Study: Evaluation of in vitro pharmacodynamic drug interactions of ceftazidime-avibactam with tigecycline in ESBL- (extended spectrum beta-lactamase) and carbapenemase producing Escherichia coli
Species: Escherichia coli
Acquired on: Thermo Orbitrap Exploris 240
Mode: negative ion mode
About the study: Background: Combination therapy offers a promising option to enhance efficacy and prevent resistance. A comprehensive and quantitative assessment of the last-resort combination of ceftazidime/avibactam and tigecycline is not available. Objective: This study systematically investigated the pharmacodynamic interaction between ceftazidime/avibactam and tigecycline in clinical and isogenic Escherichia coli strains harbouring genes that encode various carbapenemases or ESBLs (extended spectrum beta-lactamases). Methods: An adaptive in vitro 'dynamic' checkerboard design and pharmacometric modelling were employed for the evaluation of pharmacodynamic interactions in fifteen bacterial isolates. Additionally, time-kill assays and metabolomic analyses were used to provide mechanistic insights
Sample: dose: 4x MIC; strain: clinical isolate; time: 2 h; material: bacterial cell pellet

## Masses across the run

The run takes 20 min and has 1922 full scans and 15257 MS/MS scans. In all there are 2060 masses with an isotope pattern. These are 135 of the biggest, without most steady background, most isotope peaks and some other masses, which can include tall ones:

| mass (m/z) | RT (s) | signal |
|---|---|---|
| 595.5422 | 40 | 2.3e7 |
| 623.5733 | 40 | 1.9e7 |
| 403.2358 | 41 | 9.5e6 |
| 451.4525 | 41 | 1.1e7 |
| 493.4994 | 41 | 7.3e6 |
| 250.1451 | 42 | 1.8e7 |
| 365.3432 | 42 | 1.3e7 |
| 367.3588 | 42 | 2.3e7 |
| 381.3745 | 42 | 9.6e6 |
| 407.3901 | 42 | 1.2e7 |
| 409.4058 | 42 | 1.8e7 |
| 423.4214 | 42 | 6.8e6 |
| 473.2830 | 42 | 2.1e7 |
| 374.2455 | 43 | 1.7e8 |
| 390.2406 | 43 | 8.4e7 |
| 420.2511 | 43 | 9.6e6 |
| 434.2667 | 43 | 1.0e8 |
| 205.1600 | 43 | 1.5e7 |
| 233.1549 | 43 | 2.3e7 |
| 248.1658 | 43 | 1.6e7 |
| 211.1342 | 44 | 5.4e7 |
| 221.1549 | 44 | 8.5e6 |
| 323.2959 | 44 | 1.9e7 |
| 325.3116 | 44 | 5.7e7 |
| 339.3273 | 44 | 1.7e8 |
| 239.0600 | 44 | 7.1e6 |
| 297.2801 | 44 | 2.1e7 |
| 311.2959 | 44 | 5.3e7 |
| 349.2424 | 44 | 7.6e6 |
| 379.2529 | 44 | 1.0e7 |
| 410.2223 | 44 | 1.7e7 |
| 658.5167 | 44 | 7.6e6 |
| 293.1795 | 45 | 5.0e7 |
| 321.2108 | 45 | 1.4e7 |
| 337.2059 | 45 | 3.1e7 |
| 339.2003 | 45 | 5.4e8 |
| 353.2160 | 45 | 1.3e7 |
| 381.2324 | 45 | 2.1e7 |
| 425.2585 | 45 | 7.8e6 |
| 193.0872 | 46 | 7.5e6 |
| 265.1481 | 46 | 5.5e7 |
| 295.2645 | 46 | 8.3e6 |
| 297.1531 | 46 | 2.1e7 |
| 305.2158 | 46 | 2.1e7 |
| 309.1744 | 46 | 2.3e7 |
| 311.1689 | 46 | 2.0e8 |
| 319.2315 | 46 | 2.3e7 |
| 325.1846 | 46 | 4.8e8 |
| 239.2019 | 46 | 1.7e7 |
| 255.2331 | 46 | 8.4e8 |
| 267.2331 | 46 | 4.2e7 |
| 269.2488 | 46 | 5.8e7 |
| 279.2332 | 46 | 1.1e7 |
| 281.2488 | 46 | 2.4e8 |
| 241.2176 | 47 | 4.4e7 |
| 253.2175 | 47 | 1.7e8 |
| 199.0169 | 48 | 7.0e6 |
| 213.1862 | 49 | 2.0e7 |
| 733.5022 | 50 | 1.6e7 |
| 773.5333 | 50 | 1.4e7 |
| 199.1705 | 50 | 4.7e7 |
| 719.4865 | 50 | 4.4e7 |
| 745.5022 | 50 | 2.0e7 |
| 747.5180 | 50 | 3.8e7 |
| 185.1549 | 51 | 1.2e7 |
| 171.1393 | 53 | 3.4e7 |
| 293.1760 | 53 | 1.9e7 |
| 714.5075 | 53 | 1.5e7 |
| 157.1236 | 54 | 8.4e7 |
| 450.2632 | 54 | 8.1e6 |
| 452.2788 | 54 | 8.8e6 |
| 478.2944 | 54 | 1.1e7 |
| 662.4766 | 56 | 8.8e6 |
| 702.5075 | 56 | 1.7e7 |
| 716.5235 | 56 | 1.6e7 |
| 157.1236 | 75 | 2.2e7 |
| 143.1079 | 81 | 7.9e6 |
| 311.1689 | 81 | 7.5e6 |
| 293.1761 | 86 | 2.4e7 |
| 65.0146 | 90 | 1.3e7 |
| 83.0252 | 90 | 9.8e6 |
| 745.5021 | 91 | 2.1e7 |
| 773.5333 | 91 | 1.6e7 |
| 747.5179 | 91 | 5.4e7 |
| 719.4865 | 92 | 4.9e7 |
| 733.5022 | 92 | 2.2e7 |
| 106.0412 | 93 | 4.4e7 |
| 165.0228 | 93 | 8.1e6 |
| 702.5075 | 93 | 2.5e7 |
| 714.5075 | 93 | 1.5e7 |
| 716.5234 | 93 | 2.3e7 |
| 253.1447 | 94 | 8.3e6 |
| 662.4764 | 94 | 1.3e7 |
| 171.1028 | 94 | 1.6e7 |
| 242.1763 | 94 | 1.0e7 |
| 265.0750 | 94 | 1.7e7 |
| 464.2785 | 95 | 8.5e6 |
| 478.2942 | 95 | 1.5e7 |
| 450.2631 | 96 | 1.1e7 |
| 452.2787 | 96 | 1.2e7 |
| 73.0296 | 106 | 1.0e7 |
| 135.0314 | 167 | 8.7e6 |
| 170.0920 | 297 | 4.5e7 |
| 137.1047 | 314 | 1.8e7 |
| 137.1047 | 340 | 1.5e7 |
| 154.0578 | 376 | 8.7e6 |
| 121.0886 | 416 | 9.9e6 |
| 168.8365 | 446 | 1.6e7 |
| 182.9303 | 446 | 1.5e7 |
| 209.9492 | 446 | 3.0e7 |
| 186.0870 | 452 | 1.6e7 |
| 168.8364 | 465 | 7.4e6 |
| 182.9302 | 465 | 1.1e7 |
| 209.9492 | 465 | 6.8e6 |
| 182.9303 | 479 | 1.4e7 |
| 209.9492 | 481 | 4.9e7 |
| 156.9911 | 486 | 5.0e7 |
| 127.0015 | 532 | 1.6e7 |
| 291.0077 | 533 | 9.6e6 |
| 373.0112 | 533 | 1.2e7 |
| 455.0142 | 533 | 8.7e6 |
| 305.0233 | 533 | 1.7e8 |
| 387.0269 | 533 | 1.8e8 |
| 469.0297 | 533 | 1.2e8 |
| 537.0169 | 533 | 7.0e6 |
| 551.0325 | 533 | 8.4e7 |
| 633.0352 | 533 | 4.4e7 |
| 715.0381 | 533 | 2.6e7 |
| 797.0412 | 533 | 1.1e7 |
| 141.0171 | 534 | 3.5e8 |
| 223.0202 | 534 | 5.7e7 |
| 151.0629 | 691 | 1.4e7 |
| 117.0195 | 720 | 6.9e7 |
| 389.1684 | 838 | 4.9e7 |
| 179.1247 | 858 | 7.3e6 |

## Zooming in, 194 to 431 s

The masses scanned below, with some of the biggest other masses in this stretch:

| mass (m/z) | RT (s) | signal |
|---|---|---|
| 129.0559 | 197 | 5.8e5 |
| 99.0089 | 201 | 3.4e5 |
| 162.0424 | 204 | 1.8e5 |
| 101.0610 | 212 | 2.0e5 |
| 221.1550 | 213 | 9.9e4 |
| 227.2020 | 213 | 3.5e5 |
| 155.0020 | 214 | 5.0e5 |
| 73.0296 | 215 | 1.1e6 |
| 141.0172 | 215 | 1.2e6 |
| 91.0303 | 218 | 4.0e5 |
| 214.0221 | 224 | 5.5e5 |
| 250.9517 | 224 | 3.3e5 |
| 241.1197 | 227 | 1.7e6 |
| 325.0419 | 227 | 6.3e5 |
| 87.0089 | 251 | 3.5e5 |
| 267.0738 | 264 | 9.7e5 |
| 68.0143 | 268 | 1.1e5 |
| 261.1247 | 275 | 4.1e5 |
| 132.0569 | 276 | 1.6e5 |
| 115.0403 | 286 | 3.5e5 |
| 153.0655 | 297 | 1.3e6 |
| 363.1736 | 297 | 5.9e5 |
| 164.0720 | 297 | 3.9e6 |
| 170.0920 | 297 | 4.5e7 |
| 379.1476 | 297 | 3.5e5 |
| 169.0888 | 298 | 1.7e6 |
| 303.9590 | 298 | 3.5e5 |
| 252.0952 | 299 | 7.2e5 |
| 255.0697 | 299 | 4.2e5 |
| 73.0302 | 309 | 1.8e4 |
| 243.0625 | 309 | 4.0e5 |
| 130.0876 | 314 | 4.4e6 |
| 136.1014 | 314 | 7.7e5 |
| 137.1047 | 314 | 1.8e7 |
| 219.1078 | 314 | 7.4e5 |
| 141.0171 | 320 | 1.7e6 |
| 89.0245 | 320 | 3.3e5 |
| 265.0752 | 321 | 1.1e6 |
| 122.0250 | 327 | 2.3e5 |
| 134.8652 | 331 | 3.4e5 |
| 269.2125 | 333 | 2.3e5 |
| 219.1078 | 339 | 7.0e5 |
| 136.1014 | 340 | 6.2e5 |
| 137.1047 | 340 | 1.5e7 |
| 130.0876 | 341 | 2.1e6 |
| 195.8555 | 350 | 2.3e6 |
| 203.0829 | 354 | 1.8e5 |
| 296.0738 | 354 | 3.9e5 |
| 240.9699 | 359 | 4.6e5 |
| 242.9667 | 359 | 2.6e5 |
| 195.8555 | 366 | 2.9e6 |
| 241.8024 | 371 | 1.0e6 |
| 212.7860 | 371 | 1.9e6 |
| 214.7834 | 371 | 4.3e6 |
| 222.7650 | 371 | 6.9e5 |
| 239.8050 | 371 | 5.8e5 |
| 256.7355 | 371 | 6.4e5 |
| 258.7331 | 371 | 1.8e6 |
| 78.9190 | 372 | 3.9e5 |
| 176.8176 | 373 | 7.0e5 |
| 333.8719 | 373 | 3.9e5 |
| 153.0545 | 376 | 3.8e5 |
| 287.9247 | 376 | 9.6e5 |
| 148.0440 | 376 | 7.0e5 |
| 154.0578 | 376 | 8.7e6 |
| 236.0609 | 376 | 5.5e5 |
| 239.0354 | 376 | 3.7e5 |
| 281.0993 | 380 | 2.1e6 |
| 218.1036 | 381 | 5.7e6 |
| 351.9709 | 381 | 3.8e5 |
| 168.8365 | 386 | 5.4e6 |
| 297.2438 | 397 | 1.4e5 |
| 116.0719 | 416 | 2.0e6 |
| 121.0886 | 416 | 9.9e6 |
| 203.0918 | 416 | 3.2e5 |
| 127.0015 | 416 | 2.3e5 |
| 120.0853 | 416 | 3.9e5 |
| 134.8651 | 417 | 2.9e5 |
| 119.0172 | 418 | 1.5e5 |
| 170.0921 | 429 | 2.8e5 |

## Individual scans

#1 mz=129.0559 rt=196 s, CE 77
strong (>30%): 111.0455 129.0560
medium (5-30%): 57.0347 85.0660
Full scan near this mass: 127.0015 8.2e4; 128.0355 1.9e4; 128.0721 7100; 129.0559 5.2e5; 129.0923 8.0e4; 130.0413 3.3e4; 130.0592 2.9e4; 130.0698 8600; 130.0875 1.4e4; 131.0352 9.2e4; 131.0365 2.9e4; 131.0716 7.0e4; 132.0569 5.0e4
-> Likely formula C6H10O3 ([M-H]-, ion C6H9O3-).
Chance of each structure for C6H10O3 [M-H]-:
0.08 6-Oxohexanoic acid, O=CCCCCC(=O)O
0.05 4-keto-n-caproic acid, CCC(=O)CCC(=O)O
0.03 2-methyl-4-oxopentanoic acid, CC(=O)CC(C)C(=O)O
0.84 something else
Assigned peaks:
129.0560 = C6H9O3- precursor
111.0455 = C6H7O2- (loss of H2O)
85.0660 = C5H9O- (loss of CO2)
57.0347 = C3H5O- (loss of C3H4O2)

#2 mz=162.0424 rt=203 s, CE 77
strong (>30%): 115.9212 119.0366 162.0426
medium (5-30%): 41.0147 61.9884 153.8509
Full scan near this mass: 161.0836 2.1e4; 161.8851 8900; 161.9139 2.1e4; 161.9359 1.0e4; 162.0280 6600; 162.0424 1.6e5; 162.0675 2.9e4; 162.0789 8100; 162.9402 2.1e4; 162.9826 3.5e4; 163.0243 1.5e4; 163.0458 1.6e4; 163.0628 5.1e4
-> Ion formula C6H4N5O-; adduct and structure open.
Assigned peaks:
162.0426 = C6H4N5O- precursor
119.0366 = C5H3N4- (loss of HNCO)

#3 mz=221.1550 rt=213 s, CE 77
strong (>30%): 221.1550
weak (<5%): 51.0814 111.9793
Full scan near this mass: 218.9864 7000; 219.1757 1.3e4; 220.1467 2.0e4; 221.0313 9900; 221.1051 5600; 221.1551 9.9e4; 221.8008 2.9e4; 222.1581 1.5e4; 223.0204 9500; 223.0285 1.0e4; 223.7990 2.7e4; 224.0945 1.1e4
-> Ion formula C14H21O2-; adduct and structure open. Possibly formed in the source.

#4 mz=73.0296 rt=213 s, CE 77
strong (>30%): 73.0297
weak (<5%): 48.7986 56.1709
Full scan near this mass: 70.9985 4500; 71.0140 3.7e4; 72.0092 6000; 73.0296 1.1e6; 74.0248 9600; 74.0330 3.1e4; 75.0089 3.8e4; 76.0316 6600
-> Ion formula C3H5O2-; adduct and structure open. This scan alone may not settle the call.

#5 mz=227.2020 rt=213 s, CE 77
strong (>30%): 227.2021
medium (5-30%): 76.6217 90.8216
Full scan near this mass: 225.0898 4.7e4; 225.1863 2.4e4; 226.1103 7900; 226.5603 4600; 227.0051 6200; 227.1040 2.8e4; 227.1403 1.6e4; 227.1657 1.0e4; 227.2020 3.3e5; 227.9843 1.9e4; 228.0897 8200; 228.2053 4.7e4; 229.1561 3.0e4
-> Ion formula C14H27O2-; adduct and structure open. This scan alone may not settle the call.

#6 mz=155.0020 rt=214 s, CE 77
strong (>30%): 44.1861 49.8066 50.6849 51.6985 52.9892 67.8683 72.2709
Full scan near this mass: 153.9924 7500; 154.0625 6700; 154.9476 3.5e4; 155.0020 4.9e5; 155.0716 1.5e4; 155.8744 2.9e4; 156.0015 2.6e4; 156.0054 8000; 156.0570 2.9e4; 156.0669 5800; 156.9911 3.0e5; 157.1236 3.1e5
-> Tentative composition C3H7O5S-. This scan alone may not settle the call. Much of the strong signal is not assigned to this ion.

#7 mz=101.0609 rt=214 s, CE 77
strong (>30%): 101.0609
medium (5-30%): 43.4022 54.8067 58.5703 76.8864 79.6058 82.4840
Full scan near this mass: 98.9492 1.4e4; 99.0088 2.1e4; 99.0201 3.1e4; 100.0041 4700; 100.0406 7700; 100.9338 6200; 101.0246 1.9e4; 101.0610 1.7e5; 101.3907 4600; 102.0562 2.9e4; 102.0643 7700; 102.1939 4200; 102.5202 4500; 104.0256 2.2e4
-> Ion formula C5H9O2-; adduct and structure open. This scan alone may not settle the call.

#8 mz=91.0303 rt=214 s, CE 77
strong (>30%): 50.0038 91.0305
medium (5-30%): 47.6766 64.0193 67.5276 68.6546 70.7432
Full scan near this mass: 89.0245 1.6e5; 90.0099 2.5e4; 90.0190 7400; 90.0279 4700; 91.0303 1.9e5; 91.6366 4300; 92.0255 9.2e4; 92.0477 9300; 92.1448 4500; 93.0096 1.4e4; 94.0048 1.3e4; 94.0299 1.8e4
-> Likely formula C5H4N2 ([M-H]-, ion C5H3N2-).
Chance of each structure for C5H4N2 [M-H]-:
0.11 Pyrrole-2-carbonitrile, N#Cc1ccc[nH]1
0.07 1H-pyrrole-3-carbonitrile, N#Cc1cc[nH]c1
0.03 pent-2-enedinitrile, N#CC=CCC#N
0.79 something else
Assigned peaks:
91.0305 = C5H3N2- precursor
64.0193 = C4H2N- (loss of HCN)
50.0038 = C3N- (loss of C2H3N)

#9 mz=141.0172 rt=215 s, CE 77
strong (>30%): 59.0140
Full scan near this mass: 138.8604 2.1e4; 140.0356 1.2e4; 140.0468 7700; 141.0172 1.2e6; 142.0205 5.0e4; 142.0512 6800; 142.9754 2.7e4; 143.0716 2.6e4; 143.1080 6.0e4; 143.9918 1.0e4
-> Tentative composition C4H6NaO4-. This ion alone may not settle the call.
Assigned peaks:
59.0140 = C2H3O2- (loss of C2H3NaO2)

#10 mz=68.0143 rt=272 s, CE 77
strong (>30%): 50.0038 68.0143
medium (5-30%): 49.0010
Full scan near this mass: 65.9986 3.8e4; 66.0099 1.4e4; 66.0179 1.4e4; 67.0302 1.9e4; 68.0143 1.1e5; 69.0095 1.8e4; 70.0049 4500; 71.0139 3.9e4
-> Likely formula C3H3NO ([M-H]-, ion C3H2NO-). This scan alone may not settle the call.
Assigned peaks:
68.0143 = C3H2NO- precursor
50.0038 = C3N- (loss of H2O)

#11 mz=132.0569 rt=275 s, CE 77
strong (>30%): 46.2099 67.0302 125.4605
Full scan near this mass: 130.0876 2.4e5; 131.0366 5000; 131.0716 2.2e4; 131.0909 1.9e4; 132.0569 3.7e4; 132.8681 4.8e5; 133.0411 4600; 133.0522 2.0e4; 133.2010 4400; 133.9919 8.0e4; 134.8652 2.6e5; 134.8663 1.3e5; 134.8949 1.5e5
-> Ion formula C7H6N3-; adduct and structure open. This scan alone may not settle the call. Much of the strong signal is not assigned to this ion.

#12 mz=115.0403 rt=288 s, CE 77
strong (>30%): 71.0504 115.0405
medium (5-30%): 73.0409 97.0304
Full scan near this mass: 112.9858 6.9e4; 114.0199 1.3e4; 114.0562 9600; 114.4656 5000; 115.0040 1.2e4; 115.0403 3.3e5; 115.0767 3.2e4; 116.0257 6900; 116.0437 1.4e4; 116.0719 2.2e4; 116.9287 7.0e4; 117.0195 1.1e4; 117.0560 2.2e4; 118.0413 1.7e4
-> Likely formula C5H8O3 ([M-H]-, ion C5H7O3-).
Chance of each structure for C5H8O3 [M-H]-:
0.17 5-oxopentanoate, O=CCCCC(=O)O
0.05 4-hydroxypent-3-enoic acid, CC(O)=CCC(=O)O
0.78 something else
Assigned peaks:
115.0405 = C5H7O3- precursor
97.0304 = C5H5O2- (loss of H2O)
71.0504 = C4H7O- (loss of CO2)

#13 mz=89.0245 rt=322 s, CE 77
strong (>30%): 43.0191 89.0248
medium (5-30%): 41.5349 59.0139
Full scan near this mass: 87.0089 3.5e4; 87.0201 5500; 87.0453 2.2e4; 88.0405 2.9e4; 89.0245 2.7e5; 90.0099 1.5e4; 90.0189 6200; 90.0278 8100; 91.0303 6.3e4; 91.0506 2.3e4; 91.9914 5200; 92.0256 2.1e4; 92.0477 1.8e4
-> Ion formula C3H5O3-; adduct and structure open.
Assigned peaks:
89.0248 = C3H5O3- precursor
59.0139 = C2H3O2- (loss of CH2O)
43.0191 = C2H3O- (loss of CH2O2)

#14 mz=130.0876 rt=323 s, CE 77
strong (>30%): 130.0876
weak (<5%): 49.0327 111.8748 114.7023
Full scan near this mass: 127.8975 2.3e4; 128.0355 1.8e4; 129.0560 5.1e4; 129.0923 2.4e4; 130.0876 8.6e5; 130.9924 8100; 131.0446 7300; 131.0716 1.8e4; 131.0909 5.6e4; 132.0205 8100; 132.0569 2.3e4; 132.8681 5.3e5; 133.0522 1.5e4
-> Ion formula C6H12NO2-; adduct and structure open. This scan alone may not settle the call.

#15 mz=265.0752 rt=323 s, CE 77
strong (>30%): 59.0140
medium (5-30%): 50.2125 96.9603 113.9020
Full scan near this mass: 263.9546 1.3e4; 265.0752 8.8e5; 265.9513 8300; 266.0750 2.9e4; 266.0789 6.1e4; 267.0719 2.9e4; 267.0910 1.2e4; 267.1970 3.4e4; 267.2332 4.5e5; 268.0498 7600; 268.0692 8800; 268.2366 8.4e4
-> Tentative composition C10H17O6S-. This scan alone may not settle the call.
Assigned peaks:
96.9603 = HO4S-
59.0140 = C2H3O2-

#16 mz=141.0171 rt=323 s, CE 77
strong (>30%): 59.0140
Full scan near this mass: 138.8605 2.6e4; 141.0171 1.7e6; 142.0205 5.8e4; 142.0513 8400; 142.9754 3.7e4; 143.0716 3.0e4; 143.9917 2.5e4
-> Tentative composition C4H6NaO4-. This ion alone may not settle the call.
Assigned peaks:
59.0140 = C2H3O2- (loss of C2H3NaO2)

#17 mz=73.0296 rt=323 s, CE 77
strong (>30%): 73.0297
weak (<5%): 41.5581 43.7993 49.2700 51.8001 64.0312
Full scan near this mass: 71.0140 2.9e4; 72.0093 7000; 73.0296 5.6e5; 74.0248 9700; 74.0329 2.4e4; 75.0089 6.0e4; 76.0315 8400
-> Ion formula C3H5O2-; adduct and structure open. This scan alone may not settle the call.

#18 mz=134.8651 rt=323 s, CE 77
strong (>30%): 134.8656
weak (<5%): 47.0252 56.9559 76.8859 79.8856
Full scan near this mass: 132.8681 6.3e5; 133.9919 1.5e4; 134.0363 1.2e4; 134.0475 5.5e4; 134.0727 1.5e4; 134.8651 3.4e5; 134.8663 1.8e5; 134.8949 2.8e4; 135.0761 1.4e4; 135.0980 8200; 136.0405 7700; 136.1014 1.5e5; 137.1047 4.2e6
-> Reads as inorganic or metal-containing ion.

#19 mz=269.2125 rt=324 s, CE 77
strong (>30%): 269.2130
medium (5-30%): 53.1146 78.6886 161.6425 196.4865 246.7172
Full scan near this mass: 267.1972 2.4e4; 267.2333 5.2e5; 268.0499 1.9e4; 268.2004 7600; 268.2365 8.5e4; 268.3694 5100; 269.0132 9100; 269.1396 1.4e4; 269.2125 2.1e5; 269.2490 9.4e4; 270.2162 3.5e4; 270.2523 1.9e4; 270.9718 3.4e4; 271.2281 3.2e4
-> Tentative composition C16H29O3-. This scan alone may not settle the call.

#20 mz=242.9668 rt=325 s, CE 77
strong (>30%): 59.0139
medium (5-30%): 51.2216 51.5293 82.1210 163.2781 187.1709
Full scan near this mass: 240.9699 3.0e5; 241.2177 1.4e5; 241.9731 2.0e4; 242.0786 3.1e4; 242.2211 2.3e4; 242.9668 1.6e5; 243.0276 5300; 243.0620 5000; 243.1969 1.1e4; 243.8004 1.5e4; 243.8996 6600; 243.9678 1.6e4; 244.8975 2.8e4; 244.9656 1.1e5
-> Tentative composition C9H8BrO3-. This scan alone may not settle the call.
Chance of each structure for C9H9BrO3 [M-H]-:
0.14 (3-bromo-4-hydroxyphenyl)methyl acetate, CC(=O)OCc1ccc(O)c(Br)c1
0.86 something else
Assigned peaks:
59.0139 = C2H3O2-

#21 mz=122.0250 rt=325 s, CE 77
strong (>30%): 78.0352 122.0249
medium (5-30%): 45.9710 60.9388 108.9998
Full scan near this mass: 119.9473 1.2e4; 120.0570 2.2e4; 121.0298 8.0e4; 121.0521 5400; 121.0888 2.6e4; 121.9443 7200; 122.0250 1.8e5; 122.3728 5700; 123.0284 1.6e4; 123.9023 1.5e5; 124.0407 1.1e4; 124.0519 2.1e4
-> Likely formula C6H5NO2 ([M-H]-, ion C6H4NO2-).
Chance of each structure for C6H5NO2 [M-H]-:
0.39 nicotinic acid, O=C(O)c1cccnc1
0.16 Isonicotinic acid, O=C(O)c1ccncc1
0.03 5-cyanopenta-2,4-dienoic acid, N#CC=CC=CC(=O)O
0.42 something else
Assigned peaks:
122.0249 = C6H4NO2- precursor
78.0352 = C5H4N- (loss of CO2)

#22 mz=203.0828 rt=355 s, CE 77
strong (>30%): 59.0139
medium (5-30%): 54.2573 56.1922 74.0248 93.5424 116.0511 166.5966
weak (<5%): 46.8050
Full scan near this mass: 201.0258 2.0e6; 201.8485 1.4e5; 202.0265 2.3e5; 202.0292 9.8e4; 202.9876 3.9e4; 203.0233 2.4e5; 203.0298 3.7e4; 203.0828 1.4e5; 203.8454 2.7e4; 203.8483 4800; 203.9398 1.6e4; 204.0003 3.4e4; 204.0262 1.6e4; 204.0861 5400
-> Likely formula C11H12N2O2 ([M-H]-, ion C11H11N2O2-). The spectrum may be mixed.
Chance of each structure for C11H12N2O2 [M-H]-:
0.10 Tryptophan, NC(Cc1c[nH]c2ccccc12)C(=O)O
0.90 something else
Assigned peaks:
116.0511 = C8H6N- (loss of C3H5NO2)
74.0248 = C2H4NO2-
59.0139 = C2H3O2-

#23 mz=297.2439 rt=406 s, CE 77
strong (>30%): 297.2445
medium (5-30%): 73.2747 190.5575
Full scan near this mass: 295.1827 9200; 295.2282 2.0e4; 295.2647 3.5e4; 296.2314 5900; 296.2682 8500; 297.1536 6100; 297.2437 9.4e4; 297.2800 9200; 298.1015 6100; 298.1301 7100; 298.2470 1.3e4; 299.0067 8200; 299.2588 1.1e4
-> Tentative composition C18H33O3-. This scan alone may not settle the call.

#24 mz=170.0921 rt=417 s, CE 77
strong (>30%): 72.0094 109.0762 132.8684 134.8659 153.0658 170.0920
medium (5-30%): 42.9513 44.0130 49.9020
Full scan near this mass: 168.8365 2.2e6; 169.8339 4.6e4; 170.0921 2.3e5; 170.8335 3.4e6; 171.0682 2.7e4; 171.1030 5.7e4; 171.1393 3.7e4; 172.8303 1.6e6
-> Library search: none. Formula: undetermined. Losses from the precursor: NH3 to 153.0658.

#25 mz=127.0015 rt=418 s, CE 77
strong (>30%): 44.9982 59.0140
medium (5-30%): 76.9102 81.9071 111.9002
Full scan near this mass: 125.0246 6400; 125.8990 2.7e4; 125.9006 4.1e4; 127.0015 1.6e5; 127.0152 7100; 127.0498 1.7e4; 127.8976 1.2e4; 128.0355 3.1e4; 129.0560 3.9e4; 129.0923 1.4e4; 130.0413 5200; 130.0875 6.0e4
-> Probably not a sample metabolite as such: salt cluster ion, C3H4O4Na-.

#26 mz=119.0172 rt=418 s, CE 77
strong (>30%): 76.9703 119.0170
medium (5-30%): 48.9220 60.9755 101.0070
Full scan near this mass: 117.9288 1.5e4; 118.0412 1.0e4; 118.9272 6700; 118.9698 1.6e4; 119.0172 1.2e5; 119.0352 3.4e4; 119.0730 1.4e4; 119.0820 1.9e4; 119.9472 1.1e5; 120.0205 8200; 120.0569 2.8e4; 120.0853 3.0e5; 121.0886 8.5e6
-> Tentative composition C4H7O2S-.
Assigned peaks:
119.0170 = C4H7O2S- precursor
101.0070 = C4H5OS- (loss of H2O)
76.9703 = CHO2S- (loss of C3H6)
60.9755 = CHOS- (loss of C3H6O)

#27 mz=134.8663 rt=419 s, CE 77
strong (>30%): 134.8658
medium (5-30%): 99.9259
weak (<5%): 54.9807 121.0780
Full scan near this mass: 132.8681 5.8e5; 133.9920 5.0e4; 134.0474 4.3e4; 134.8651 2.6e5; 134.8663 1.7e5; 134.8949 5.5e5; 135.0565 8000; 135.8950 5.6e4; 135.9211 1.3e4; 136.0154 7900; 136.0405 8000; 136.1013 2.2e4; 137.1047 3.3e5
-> Reads as inorganic or metal-containing ion. This scan alone may not settle the call. The spectrum may be mixed.

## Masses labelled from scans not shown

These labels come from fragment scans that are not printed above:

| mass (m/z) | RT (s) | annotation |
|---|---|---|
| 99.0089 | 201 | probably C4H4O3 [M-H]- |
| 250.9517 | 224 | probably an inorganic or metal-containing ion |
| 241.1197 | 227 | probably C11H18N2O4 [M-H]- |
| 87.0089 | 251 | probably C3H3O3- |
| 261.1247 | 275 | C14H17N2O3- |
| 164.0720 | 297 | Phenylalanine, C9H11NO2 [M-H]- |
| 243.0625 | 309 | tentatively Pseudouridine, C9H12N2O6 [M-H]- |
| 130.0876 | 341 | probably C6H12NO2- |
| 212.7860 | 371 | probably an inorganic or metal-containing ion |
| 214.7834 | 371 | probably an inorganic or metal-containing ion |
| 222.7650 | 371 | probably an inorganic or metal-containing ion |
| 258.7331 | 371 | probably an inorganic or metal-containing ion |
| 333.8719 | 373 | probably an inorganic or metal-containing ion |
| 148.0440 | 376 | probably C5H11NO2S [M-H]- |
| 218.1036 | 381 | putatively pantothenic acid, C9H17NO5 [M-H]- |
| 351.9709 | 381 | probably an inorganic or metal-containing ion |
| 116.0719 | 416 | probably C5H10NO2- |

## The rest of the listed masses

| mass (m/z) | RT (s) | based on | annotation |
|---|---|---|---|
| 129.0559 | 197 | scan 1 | probably C6H10O3 [M-H]- |
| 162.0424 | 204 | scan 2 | C6H4N5O- |
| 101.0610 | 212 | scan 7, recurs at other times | probably C5H9O2- (perhaps background, or a peak's tail) |
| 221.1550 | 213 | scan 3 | probably C14H21O2- |
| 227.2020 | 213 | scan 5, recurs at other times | probably C14H27O2- (perhaps background, or a peak's tail) |
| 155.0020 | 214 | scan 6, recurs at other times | tentatively C3H7O5S- (the spectrum may be mixed) (perhaps background, or a peak's tail) |
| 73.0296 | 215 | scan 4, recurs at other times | probably C3H5O2- (perhaps background, or a peak's tail) |
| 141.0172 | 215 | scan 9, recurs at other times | tentatively C4H6NaO4- (perhaps background, or a peak's tail) |
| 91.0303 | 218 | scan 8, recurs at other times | probably C5H4N2 [M-H]- (perhaps background, or a peak's tail) |
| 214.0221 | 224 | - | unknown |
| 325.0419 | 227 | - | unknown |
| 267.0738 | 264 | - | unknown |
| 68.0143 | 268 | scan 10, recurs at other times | probably C3H3NO [M-H]- (perhaps background, or a peak's tail) |
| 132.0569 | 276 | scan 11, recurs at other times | probably C7H6N3- (the spectrum may be mixed) (perhaps background, or a peak's tail) |
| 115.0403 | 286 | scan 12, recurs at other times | probably C5H8O3 [M-H]- (perhaps background, or a peak's tail) |
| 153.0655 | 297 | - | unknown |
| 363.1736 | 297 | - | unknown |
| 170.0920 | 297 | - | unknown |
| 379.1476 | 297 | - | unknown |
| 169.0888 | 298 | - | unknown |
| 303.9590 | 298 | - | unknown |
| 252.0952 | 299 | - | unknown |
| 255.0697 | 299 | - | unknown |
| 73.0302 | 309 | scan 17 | probably C3H5O2- |
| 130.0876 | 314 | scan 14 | probably C6H12NO2- |
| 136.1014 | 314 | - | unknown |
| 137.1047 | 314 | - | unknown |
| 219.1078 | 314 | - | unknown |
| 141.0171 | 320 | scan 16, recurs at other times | tentatively C4H6NaO4- (perhaps background, or a peak's tail) |
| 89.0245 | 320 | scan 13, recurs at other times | C3H5O3- (perhaps background, or a peak's tail) |
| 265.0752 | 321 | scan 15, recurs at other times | tentatively C10H17O6S- (perhaps background, or a peak's tail) |
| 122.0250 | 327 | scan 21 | probably C6H5NO2 [M-H]- |
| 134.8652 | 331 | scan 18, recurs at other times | probably an inorganic or metal-containing ion (perhaps background, or a peak's tail) |
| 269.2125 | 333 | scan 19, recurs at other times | tentatively C16H29O3- (perhaps background, or a peak's tail) |
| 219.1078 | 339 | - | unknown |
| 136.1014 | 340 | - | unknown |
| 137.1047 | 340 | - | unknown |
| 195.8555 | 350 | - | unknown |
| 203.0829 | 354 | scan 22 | probably C11H12N2O2 [M-H]- (the spectrum may be mixed) |
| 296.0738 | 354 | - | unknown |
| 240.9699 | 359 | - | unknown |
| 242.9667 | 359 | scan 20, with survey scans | probably an isotope peak of 240.9699, and not the ion that its scan alone suggests |
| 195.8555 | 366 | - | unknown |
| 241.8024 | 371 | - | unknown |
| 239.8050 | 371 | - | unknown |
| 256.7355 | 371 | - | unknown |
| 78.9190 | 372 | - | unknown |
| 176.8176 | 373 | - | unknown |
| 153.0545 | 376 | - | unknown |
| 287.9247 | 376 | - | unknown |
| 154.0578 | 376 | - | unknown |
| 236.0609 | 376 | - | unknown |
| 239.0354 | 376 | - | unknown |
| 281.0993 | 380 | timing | probably [M+NO3]- of the molecule that gives 218.1036 (putatively pantothenic acid) |
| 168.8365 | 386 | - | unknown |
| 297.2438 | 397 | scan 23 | tentatively C18H33O3- |
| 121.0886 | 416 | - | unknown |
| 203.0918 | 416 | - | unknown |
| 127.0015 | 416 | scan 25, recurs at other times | probably a salt cluster ion (perhaps background, or a peak's tail) |
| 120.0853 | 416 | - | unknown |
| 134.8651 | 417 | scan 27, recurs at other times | probably an inorganic or metal-containing ion (perhaps background, or a peak's tail) |
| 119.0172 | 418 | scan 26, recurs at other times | tentatively C4H7O2S- (perhaps background, or a peak's tail) |
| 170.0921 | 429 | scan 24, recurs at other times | unknown (perhaps background, or a peak's tail) |

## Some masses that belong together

- At 381 s, 2 masses probably come from one molecule, putatively pantothenic acid (C9H17NO5): 218.1036 [M-H]- and 281.0993 [M+NO3]-.